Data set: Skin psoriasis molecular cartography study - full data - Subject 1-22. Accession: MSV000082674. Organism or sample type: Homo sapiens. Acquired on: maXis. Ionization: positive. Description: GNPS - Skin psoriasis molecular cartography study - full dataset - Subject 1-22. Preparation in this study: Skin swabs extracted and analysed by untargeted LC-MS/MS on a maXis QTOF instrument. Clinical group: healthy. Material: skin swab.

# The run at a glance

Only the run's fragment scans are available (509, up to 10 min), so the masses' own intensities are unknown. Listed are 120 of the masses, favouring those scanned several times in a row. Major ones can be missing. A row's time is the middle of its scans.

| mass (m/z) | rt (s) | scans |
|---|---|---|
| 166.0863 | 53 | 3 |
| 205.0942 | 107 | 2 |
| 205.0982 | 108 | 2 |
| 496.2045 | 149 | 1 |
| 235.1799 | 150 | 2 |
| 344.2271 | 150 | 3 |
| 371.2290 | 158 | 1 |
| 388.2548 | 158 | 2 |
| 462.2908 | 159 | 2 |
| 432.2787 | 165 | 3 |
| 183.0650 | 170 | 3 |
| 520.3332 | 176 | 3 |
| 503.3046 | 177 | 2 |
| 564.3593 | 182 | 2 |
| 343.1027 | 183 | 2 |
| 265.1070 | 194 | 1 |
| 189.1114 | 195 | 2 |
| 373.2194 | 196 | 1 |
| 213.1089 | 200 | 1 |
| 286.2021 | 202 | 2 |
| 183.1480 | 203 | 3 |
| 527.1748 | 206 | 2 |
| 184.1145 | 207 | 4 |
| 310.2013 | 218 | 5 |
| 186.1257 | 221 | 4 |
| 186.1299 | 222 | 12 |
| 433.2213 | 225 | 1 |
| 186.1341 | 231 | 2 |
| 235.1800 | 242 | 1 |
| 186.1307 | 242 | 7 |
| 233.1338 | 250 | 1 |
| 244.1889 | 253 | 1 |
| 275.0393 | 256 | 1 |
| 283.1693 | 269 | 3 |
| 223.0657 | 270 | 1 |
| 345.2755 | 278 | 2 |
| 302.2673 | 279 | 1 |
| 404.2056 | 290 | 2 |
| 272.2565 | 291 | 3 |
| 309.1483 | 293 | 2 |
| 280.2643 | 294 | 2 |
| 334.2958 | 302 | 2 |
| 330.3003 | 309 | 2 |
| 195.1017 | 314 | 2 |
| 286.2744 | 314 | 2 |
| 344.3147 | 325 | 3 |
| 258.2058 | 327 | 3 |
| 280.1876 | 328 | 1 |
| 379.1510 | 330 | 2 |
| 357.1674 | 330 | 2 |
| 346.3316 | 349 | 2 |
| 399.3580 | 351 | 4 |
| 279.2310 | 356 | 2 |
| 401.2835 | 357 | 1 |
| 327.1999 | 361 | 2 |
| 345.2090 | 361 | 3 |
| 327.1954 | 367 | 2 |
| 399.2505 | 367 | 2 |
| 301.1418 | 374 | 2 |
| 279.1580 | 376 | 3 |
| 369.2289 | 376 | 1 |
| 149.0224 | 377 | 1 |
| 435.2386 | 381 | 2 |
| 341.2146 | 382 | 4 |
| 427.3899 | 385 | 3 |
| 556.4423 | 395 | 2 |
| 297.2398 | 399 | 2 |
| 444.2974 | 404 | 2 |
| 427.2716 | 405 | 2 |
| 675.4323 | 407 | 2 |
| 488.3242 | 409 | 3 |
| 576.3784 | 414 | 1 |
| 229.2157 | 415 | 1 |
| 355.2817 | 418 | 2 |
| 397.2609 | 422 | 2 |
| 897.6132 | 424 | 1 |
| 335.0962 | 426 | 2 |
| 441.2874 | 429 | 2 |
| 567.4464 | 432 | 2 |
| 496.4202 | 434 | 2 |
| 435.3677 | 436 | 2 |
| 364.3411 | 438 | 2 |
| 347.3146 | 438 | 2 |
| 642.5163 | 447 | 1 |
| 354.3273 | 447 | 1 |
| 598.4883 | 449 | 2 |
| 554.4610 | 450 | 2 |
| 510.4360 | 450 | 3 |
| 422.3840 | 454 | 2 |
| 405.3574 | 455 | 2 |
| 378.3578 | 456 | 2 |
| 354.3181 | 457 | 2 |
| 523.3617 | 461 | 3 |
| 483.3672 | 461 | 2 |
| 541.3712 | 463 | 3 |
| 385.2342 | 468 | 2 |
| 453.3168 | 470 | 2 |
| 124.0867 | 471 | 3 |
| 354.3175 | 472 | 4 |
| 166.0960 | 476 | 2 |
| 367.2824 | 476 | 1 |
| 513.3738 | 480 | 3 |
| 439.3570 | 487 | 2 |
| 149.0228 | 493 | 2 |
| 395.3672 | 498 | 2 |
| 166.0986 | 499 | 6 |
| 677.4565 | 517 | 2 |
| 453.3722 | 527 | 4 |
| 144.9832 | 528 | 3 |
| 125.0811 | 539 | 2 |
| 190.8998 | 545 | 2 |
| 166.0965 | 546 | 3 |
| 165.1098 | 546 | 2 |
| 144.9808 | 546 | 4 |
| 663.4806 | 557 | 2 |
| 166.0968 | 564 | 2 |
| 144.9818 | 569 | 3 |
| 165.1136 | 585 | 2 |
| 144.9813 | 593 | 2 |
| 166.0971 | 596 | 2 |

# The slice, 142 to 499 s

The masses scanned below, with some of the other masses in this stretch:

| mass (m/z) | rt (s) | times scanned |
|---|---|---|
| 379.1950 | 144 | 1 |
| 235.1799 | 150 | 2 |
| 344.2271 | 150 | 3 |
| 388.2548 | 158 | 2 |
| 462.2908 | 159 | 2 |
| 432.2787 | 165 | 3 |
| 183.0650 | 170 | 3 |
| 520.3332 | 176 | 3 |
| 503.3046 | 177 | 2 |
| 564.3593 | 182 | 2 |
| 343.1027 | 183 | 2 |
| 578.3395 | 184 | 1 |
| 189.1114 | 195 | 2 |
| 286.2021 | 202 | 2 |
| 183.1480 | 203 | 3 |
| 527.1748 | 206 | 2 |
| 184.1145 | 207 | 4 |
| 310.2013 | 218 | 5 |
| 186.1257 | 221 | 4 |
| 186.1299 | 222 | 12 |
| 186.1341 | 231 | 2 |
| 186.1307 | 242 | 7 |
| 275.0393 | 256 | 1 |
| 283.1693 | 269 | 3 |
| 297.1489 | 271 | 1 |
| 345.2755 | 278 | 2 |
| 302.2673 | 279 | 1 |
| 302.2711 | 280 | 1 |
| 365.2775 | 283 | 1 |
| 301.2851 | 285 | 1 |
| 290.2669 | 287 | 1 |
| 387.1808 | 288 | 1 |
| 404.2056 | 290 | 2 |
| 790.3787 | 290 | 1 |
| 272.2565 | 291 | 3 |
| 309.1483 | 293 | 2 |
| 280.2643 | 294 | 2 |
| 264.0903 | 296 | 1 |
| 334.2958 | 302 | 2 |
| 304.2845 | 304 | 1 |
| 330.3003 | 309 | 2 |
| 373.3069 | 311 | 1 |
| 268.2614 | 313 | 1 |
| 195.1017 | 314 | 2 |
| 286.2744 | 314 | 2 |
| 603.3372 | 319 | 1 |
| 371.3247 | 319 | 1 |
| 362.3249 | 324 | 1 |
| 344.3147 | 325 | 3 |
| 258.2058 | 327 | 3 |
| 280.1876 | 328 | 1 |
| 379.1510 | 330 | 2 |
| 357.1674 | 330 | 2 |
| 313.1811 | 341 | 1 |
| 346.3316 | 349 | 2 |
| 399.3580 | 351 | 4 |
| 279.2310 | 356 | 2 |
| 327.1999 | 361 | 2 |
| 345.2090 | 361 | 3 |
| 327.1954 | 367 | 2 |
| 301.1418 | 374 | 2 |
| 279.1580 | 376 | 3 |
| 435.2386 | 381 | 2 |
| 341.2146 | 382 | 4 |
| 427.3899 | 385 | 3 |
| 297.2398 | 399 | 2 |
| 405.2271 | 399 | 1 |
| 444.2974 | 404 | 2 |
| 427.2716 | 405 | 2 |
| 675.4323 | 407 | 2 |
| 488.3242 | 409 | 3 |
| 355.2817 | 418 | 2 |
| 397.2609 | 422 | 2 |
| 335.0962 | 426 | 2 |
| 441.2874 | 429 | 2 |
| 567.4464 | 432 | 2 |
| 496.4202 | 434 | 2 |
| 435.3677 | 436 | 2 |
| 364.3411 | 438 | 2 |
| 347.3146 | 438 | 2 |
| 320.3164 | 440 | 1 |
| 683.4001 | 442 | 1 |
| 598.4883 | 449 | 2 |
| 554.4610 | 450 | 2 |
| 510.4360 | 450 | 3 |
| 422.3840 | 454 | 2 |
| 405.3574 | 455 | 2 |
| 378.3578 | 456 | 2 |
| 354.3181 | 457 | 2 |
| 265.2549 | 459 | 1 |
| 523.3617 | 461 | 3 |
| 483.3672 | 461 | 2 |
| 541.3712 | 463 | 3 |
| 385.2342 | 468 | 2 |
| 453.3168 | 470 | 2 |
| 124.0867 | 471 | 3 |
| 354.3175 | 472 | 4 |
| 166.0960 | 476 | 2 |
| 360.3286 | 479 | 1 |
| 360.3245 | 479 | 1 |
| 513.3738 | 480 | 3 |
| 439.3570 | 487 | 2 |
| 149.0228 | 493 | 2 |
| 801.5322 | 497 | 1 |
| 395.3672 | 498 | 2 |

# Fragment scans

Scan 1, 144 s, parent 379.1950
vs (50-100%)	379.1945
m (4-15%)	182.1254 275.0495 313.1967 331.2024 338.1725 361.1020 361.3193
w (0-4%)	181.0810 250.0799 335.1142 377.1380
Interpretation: Ion formula probably C15H32NaO9+. Another ion of the same compound would help confirm this.

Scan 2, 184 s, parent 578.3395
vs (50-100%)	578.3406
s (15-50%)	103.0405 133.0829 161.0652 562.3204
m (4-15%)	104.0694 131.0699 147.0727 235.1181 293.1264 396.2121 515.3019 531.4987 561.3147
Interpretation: Neutral losses: NH3 to 561.3147. By mass alone: 104.0694 C4H10NO2+.

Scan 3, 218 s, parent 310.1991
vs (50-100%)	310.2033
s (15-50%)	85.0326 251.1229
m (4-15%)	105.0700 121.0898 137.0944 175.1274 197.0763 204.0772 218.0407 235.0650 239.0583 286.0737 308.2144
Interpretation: Ion formula probably C17H28NO4+. This scan alone may not settle the call.

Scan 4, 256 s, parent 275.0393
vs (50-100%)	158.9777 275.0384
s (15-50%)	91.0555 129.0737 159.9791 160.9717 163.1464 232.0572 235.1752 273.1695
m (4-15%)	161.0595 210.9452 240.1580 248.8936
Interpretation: Composition C16H13Cl2+; not identified further. This scan alone may not settle the call. Some main peaks are unassigned, so the spectrum may be mixed.

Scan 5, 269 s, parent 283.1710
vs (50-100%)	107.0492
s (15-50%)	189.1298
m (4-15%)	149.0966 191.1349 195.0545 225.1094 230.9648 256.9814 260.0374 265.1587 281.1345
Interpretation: Composition C19H23O2+; not identified further. This scan alone may not settle the call. Estimated probability 0.94.

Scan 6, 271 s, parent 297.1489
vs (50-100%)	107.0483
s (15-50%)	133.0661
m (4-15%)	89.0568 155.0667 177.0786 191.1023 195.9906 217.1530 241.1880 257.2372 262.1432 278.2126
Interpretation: C19H21O3+; most likely C19H20O3 as [M+H]+. No structure assigned. Estimated probability 0.76.
Possible structures for C19H20O3 [M+H]+ (probability):
- Platyphyllenone, O=C(C=CCCc1ccc(O)cc1)CCc1ccc(O)cc1 (0.31)
- not listed (0.69)

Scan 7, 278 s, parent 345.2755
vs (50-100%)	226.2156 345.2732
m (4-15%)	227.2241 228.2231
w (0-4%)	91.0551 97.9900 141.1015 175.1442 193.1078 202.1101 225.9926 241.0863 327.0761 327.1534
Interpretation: Tentatively CCCCCCCCCCCC(=O)NCCN(CCO)CC(=O)O or a related isomer (C18H36N2O4, [M+H]+). Estimated probability 0.68. Class: Carboxylic acids and derivatives.

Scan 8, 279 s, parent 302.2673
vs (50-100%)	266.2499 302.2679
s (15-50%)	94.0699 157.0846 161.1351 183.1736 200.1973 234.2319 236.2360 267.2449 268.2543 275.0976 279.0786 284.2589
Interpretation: Composition C17H36NO3+; not identified further. This scan alone may not settle the call.

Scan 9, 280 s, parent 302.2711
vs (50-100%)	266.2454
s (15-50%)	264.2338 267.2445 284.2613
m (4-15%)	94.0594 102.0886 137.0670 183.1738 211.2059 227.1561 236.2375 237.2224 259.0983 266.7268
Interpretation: Neutral losses: H2O to 284.2613. Composition C17H36NO3+; not identified further. This scan alone may not settle the call.

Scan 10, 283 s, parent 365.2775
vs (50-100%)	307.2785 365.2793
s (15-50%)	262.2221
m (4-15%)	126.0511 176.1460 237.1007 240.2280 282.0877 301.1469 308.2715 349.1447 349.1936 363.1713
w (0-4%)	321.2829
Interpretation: Composition C19H38N2NaO3+; not identified further. This scan alone may not settle the call.

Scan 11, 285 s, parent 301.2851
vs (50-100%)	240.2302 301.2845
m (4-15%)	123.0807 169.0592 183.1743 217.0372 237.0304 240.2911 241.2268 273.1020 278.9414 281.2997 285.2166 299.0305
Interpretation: C17H37N2O2+; most likely C17H36N2O2 as [M+H]+. No structure assigned. This scan alone may not settle the call. Estimated probability 0.90.
Possible structures for C17H36N2O2 [M+H]+ (probability):
- lauramidopropyl dimethylamine oxide, CCCCCCCCCCCC(=O)NCCC[N+](C)(C)[O-] (0.45)
- not listed (0.55)

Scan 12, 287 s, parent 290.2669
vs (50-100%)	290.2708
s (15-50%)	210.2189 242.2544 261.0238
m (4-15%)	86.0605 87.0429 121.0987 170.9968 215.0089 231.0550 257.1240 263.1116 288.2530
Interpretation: Ion formula probably C16H36NO3+. This scan alone may not settle the call.

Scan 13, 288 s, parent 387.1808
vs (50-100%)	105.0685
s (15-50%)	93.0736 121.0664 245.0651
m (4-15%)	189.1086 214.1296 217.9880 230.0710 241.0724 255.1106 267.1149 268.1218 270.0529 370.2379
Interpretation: Composition C22H27O6+; not identified further. This scan alone may not settle the call.

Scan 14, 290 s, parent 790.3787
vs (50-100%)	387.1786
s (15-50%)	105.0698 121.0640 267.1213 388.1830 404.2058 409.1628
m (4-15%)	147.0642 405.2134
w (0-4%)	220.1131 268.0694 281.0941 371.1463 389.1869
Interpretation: Ion formula probably C44H56NO12+. Another ion of the same compound would help confirm this. Estimated probability 0.64.

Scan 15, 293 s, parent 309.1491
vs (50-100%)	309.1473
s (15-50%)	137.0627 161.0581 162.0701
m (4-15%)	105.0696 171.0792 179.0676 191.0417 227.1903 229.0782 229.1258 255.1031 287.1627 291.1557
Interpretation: Ion formula probably C20H21O3+.

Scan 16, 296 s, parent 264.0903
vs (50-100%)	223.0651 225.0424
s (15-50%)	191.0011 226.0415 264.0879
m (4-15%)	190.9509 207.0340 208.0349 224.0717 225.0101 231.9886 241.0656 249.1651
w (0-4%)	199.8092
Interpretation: Reads as siloxane background ion. Estimated probability 0.95.

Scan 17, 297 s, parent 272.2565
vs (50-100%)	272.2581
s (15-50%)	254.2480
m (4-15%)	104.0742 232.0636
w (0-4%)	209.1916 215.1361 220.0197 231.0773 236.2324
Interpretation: Composition C16H34NO2+; not identified further. This scan alone may not settle the call. Estimated probability 0.93.
Possible structures for C16H33NO2 [M+H]+ (probability):
- 3-dehydrohexadecasphinganine, CCCCCCCCCCCCCC(=O)C(N)CO (0.11)
- not listed (0.89)

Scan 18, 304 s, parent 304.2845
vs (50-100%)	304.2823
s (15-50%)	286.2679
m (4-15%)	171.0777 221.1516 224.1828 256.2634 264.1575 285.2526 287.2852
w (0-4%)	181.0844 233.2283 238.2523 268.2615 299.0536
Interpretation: Composition C17H38NO3+; not identified further. This scan alone may not settle the call.

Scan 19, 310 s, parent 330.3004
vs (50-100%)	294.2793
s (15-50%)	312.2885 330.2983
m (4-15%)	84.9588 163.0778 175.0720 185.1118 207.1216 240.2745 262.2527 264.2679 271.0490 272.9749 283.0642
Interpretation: Neutral losses: H2O to 312.2885, 2 H2O to 294.2793. Ion formula probably C19H40NO3+. Estimated probability 0.88.

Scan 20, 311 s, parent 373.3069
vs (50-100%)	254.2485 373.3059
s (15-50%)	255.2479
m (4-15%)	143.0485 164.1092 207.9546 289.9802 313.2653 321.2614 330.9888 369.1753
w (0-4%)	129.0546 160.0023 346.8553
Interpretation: Tentatively CCCCCCCCCCCCCC(=O)NCCN(CCO)CC(=O)O or a related isomer (C20H40N2O4, [M+H]+). Estimated probability 0.56. Class: Carboxylic acids and derivatives. This scan alone may not settle the call.

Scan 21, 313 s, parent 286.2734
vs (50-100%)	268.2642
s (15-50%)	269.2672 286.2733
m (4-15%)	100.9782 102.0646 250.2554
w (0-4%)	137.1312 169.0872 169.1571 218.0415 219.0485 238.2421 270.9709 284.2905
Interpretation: Neutral losses: H2O to 268.2642. C17H36NO2+; most likely C17H35NO2 as [M+H]+. No structure assigned. This scan alone may not settle the call. Estimated probability 0.77.

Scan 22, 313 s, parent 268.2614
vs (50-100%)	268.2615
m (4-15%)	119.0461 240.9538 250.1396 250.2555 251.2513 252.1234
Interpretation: Composition C17H34NO+; not identified further. This scan alone may not settle the call.

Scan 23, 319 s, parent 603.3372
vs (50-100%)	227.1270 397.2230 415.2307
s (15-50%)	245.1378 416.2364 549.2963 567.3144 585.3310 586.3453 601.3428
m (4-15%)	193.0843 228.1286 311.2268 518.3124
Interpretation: Neutral losses: 2 H2O to 567.3144. Ion formula probably C30H51O12+. Estimated probability 0.80.

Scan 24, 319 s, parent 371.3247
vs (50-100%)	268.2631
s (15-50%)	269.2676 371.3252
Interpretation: Ion formula probably C21H43N2O3+. Estimated probability 0.77.

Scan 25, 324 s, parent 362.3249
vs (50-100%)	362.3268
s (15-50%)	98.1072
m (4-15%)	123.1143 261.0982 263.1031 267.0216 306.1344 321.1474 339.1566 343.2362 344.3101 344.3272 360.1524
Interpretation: Ion formula probably C20H44NO4+. This scan alone may not settle the call.

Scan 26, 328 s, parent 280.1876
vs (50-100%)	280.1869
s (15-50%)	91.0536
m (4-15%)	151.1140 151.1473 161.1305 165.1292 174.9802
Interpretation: C14H27NNaO3+; most likely C14H27NO3 as [M+Na]+. No structure assigned. This scan alone may not settle the call. Estimated probability 0.78.
Possible structures for C14H27NO3 [M+Na]+ (probability):
- N-Lauroylglycine, CCCCCCCCCCCC(=O)NCC(=O)O (0.31)
- CCCCCCCCCCC(=O)NCC(=O)OC (in silico) (0.03)
- not listed (0.66)

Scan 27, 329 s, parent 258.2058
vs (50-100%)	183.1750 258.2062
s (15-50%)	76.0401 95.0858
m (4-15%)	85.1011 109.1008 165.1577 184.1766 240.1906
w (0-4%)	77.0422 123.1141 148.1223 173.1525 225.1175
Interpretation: Comes out with scan 26, and together they fit one molecule, C14H27NO3, as [M+Na]+ there and [M+H]+ here. Neutral losses: C2H5NO2 to 183.1750. Tentatively N-Lauroylglycine, CCCCCCCCCCCC(=O)NCC(=O)O or a related isomer (C14H27NO3, [M+H]+). This scan alone may not settle the call. Estimated probability 0.64.

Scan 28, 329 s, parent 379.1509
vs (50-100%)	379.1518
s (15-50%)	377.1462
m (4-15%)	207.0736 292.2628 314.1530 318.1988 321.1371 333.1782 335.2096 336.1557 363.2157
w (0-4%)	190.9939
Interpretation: Ion formula probably C21H24NaO5+. Another ion of the same compound would help confirm this.

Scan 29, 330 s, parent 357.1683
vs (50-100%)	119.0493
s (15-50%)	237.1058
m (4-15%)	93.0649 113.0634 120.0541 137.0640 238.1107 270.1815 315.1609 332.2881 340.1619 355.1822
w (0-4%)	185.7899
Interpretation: Ion formula probably C21H25O5+. This scan alone may not settle the call. Estimated probability 0.84.

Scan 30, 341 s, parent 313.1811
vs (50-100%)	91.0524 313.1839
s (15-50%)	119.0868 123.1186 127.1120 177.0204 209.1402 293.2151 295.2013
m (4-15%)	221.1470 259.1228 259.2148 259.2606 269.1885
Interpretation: Ion formula probably C17H29O3S+. The call may need more than this one scan. Some main peaks are unassigned, so the spectrum may be mixed.

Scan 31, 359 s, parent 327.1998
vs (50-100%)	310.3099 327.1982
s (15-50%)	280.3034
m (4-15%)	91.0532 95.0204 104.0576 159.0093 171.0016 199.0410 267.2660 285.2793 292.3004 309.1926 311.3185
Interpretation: Ion formula probably C18H31O3S+. This scan alone may not settle the call. Some main peaks are unassigned, so the spectrum may be mixed.

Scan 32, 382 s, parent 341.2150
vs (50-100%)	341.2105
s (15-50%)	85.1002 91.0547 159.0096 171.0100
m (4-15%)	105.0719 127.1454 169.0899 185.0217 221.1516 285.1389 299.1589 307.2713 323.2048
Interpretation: Neutral losses: H2O to 323.2048. By mass alone: 91.0547 C7H7+, 85.1002 C6H13+. Possible markers: 91.0547 (benzyl or tropylium). Candidate ion formulas, none certain: C19H33O3S+ 0.79.

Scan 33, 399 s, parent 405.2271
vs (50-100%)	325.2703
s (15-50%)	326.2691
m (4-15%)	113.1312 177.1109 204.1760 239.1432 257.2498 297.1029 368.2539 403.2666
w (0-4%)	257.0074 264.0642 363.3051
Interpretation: Neutral losses: SO3 to 325.2703. By mass alone: 113.1312 C8H17+.

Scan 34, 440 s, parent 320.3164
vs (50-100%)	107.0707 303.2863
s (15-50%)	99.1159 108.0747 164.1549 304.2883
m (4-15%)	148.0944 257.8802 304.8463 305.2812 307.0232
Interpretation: Composition C18H42NO3+; not identified further. This scan alone may not settle the call.

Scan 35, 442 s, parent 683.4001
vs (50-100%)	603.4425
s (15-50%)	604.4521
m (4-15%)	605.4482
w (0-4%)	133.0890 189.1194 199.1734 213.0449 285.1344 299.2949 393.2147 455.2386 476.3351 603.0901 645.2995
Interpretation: Neutral losses: SO3 to 603.4425. C31H64NaO12S+; most likely C31H64O12S as [M+Na]+. No structure assigned. Estimated probability 0.85.
Possible structures for C31H64O12S [M+Na]+ (probability):
- CCCCCCCCCCCCCCCOCCOCCOCCOCCOCCOCCOCCOCCOS(=O)(=O)O (in silico) (0.19)
- not listed (0.81)

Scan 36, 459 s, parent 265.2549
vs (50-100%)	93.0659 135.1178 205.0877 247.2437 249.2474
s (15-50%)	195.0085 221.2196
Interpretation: Neutral losses: H2O to 247.2437. By mass alone: 135.1178 C10H15+.

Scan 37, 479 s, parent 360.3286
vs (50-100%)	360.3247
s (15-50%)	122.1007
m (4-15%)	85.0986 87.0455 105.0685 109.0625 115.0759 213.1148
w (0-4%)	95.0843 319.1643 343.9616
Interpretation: Ion formula probably C24H42NO+. This scan alone may not settle the call.

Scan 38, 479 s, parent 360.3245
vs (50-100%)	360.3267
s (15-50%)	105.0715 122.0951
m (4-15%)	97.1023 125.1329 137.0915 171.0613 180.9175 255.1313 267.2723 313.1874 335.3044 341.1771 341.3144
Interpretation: Ion formula probably C24H42NO+.

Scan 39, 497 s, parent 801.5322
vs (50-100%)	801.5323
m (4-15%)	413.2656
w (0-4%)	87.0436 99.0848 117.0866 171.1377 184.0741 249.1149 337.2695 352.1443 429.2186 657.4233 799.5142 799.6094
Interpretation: By mass alone: 87.0436 C4H7O2+.

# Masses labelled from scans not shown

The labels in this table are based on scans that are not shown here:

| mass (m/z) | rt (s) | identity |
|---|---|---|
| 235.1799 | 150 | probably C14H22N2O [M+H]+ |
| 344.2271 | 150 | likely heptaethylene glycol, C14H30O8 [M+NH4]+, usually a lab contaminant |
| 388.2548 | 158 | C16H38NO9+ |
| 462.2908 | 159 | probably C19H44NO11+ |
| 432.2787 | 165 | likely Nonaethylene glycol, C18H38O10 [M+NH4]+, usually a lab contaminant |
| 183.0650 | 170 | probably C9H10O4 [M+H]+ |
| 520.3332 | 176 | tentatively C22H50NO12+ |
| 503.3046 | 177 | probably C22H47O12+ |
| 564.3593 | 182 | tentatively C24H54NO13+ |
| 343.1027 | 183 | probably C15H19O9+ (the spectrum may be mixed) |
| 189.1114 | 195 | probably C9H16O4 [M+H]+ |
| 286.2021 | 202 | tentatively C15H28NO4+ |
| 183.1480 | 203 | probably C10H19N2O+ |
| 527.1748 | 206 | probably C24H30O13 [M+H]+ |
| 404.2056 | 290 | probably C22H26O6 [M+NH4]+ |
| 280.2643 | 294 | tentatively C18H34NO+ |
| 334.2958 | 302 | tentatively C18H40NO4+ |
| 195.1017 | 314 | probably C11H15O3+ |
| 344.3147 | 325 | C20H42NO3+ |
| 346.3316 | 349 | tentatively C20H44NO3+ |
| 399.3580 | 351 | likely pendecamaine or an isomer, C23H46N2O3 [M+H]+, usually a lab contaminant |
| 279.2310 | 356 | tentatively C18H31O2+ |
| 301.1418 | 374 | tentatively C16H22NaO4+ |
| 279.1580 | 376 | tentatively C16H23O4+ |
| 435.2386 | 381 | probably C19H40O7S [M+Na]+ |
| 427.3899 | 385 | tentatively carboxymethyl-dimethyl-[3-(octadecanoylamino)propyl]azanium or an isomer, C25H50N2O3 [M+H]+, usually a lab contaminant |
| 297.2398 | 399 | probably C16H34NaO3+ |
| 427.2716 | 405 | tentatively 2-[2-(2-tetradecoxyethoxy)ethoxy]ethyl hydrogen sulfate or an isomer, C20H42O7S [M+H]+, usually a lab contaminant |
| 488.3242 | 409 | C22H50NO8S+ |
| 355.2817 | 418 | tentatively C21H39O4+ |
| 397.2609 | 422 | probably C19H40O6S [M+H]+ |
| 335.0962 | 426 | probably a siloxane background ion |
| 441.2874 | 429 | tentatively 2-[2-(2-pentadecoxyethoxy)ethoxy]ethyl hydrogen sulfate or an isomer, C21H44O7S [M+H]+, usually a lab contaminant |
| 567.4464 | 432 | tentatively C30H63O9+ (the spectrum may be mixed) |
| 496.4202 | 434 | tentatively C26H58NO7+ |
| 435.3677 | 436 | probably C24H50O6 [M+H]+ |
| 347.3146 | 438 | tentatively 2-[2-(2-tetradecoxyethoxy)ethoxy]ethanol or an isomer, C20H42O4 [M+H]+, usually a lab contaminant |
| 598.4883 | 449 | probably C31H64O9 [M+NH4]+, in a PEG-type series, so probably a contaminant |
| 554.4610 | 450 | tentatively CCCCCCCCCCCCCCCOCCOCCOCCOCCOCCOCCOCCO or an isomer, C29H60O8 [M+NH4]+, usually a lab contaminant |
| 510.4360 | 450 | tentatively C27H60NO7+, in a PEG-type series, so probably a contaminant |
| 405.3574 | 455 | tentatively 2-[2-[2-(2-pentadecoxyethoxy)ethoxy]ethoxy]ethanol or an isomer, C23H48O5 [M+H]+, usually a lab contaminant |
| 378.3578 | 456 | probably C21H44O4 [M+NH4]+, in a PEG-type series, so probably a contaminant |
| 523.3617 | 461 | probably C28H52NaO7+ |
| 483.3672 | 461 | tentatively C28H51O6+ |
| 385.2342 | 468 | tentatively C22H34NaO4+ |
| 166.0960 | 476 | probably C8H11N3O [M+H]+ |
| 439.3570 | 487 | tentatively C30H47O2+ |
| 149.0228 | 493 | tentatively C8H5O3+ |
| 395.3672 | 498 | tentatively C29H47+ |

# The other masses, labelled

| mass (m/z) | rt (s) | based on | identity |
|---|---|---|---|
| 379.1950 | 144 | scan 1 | tentatively C15H32NaO9+ |
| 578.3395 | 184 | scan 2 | no label |
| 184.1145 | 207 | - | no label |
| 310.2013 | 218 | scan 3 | tentatively C17H28NO4+ |
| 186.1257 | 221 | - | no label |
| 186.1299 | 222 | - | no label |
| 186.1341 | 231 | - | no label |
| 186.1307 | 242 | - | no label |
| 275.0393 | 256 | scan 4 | probably C16H13Cl2+ (the spectrum may be mixed) |
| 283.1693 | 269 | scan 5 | probably C19H23O2+ |
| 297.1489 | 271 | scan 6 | probably C19H20O3 [M+H]+ |
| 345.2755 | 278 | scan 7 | tentatively CCCCCCCCCCCC(=O)NCCN(CCO)CC(=O)O or an isomer, C18H36N2O4 [M+H]+, usually a lab contaminant |
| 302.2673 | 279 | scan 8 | probably C17H36NO3+ |
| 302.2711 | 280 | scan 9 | probably C17H36NO3+ |
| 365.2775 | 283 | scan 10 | probably C19H38N2NaO3+ |
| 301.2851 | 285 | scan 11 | probably C17H36N2O2 [M+H]+ |
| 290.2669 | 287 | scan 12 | tentatively C16H36NO3+ |
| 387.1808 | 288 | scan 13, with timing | probably [M+H]+ of the molecule that gives 404.2056 (C22H26O6) |
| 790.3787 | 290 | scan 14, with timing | probably [2M+NH4]+ of the molecule that gives 404.2056 (C22H26O6) |
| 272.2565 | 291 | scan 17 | probably C16H34NO2+ |
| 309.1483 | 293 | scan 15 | tentatively C20H21O3+ |
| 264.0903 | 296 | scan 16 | probably a siloxane background ion |
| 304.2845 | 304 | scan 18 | probably C17H38NO3+ |
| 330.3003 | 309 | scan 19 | tentatively C19H40NO3+ |
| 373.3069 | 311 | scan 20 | tentatively CCCCCCCCCCCCCC(=O)NCCN(CCO)CC(=O)O or an isomer, C20H40N2O4 [M+H]+, usually a lab contaminant |
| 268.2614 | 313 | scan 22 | probably C17H34NO+ |
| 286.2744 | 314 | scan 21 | probably C17H35NO2 [M+H]+ |
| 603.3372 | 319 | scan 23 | tentatively C30H51O12+ |
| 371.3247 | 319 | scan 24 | tentatively C21H43N2O3+ |
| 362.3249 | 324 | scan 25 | tentatively C20H44NO4+ |
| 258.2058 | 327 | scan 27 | tentatively N-Lauroylglycine or an isomer, C14H27NO3 [M+H]+ |
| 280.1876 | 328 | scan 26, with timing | probably [M+Na]+ of the molecule that gives 258.2058 (tentatively N-Lauroylglycine or an isomer) |
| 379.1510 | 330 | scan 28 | tentatively C21H24NaO5+ |
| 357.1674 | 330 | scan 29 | tentatively C21H25O5+ |
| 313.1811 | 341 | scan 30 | tentatively C17H29O3S+ (the spectrum may be mixed) |
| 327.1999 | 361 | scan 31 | tentatively C18H31O3S+ (the spectrum may be mixed) |
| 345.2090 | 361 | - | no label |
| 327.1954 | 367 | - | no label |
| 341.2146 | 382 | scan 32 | no label |
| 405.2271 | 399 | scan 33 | no label |
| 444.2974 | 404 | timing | probably [M+NH4]+ of the molecule that gives 427.2716 (C20H42O7S), usually a lab contaminant |
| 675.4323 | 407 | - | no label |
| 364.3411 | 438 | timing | probably [M+NH4]+ of the molecule that gives 347.3146 (tentatively 2-[2-(2-tetradecoxyethoxy)ethoxy]ethanol or an isomer), usually a lab contaminant |
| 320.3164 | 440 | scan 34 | probably C18H42NO3+ |
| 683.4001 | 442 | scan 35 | probably C31H64O12S [M+Na]+ |
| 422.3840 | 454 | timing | probably [M+NH4]+ of the molecule that gives 405.3574 (C23H48O5), usually a lab contaminant |
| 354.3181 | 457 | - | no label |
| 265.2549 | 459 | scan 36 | no label |
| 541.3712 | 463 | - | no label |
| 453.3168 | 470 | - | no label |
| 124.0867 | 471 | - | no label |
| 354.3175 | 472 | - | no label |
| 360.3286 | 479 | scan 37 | tentatively C24H42NO+ |
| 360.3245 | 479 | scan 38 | tentatively C24H42NO+ |
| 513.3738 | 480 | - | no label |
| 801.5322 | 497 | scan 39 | no label |

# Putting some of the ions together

- At 290 s, 3 masses probably come from one molecule, C22H26O6: 404.2056 [M+NH4]+, 387.1808 [M+H]+ and 790.3787 [2M+NH4]+.
- At 327 s, 2 masses probably come from one molecule, tentatively N-Lauroylglycine or an isomer (C14H27NO3): 258.2058 [M+H]+ and 280.1876 [M+Na]+.
- At 405 s, 2 masses probably come from one molecule, tentatively 2-[2-(2-tetradecoxyethoxy)ethoxy]ethyl hydrogen sulfate or an isomer (C20H42O7S), usually a lab contaminant: 427.2716 [M+H]+ and 444.2974 [M+NH4]+.
- At 438 s, 2 masses probably come from one molecule, tentatively 2-[2-(2-tetradecoxyethoxy)ethoxy]ethanol or an isomer (C20H42O4), usually a lab contaminant: 347.3146 [M+H]+ and 364.3411 [M+NH4]+.
- At 455 s, 2 masses probably come from one molecule, tentatively 2-[2-[2-(2-pentadecoxyethoxy)ethoxy]ethoxy]ethanol or an isomer (C23H48O5), usually a lab contaminant: 405.3574 [M+H]+ and 422.3840 [M+NH4]+.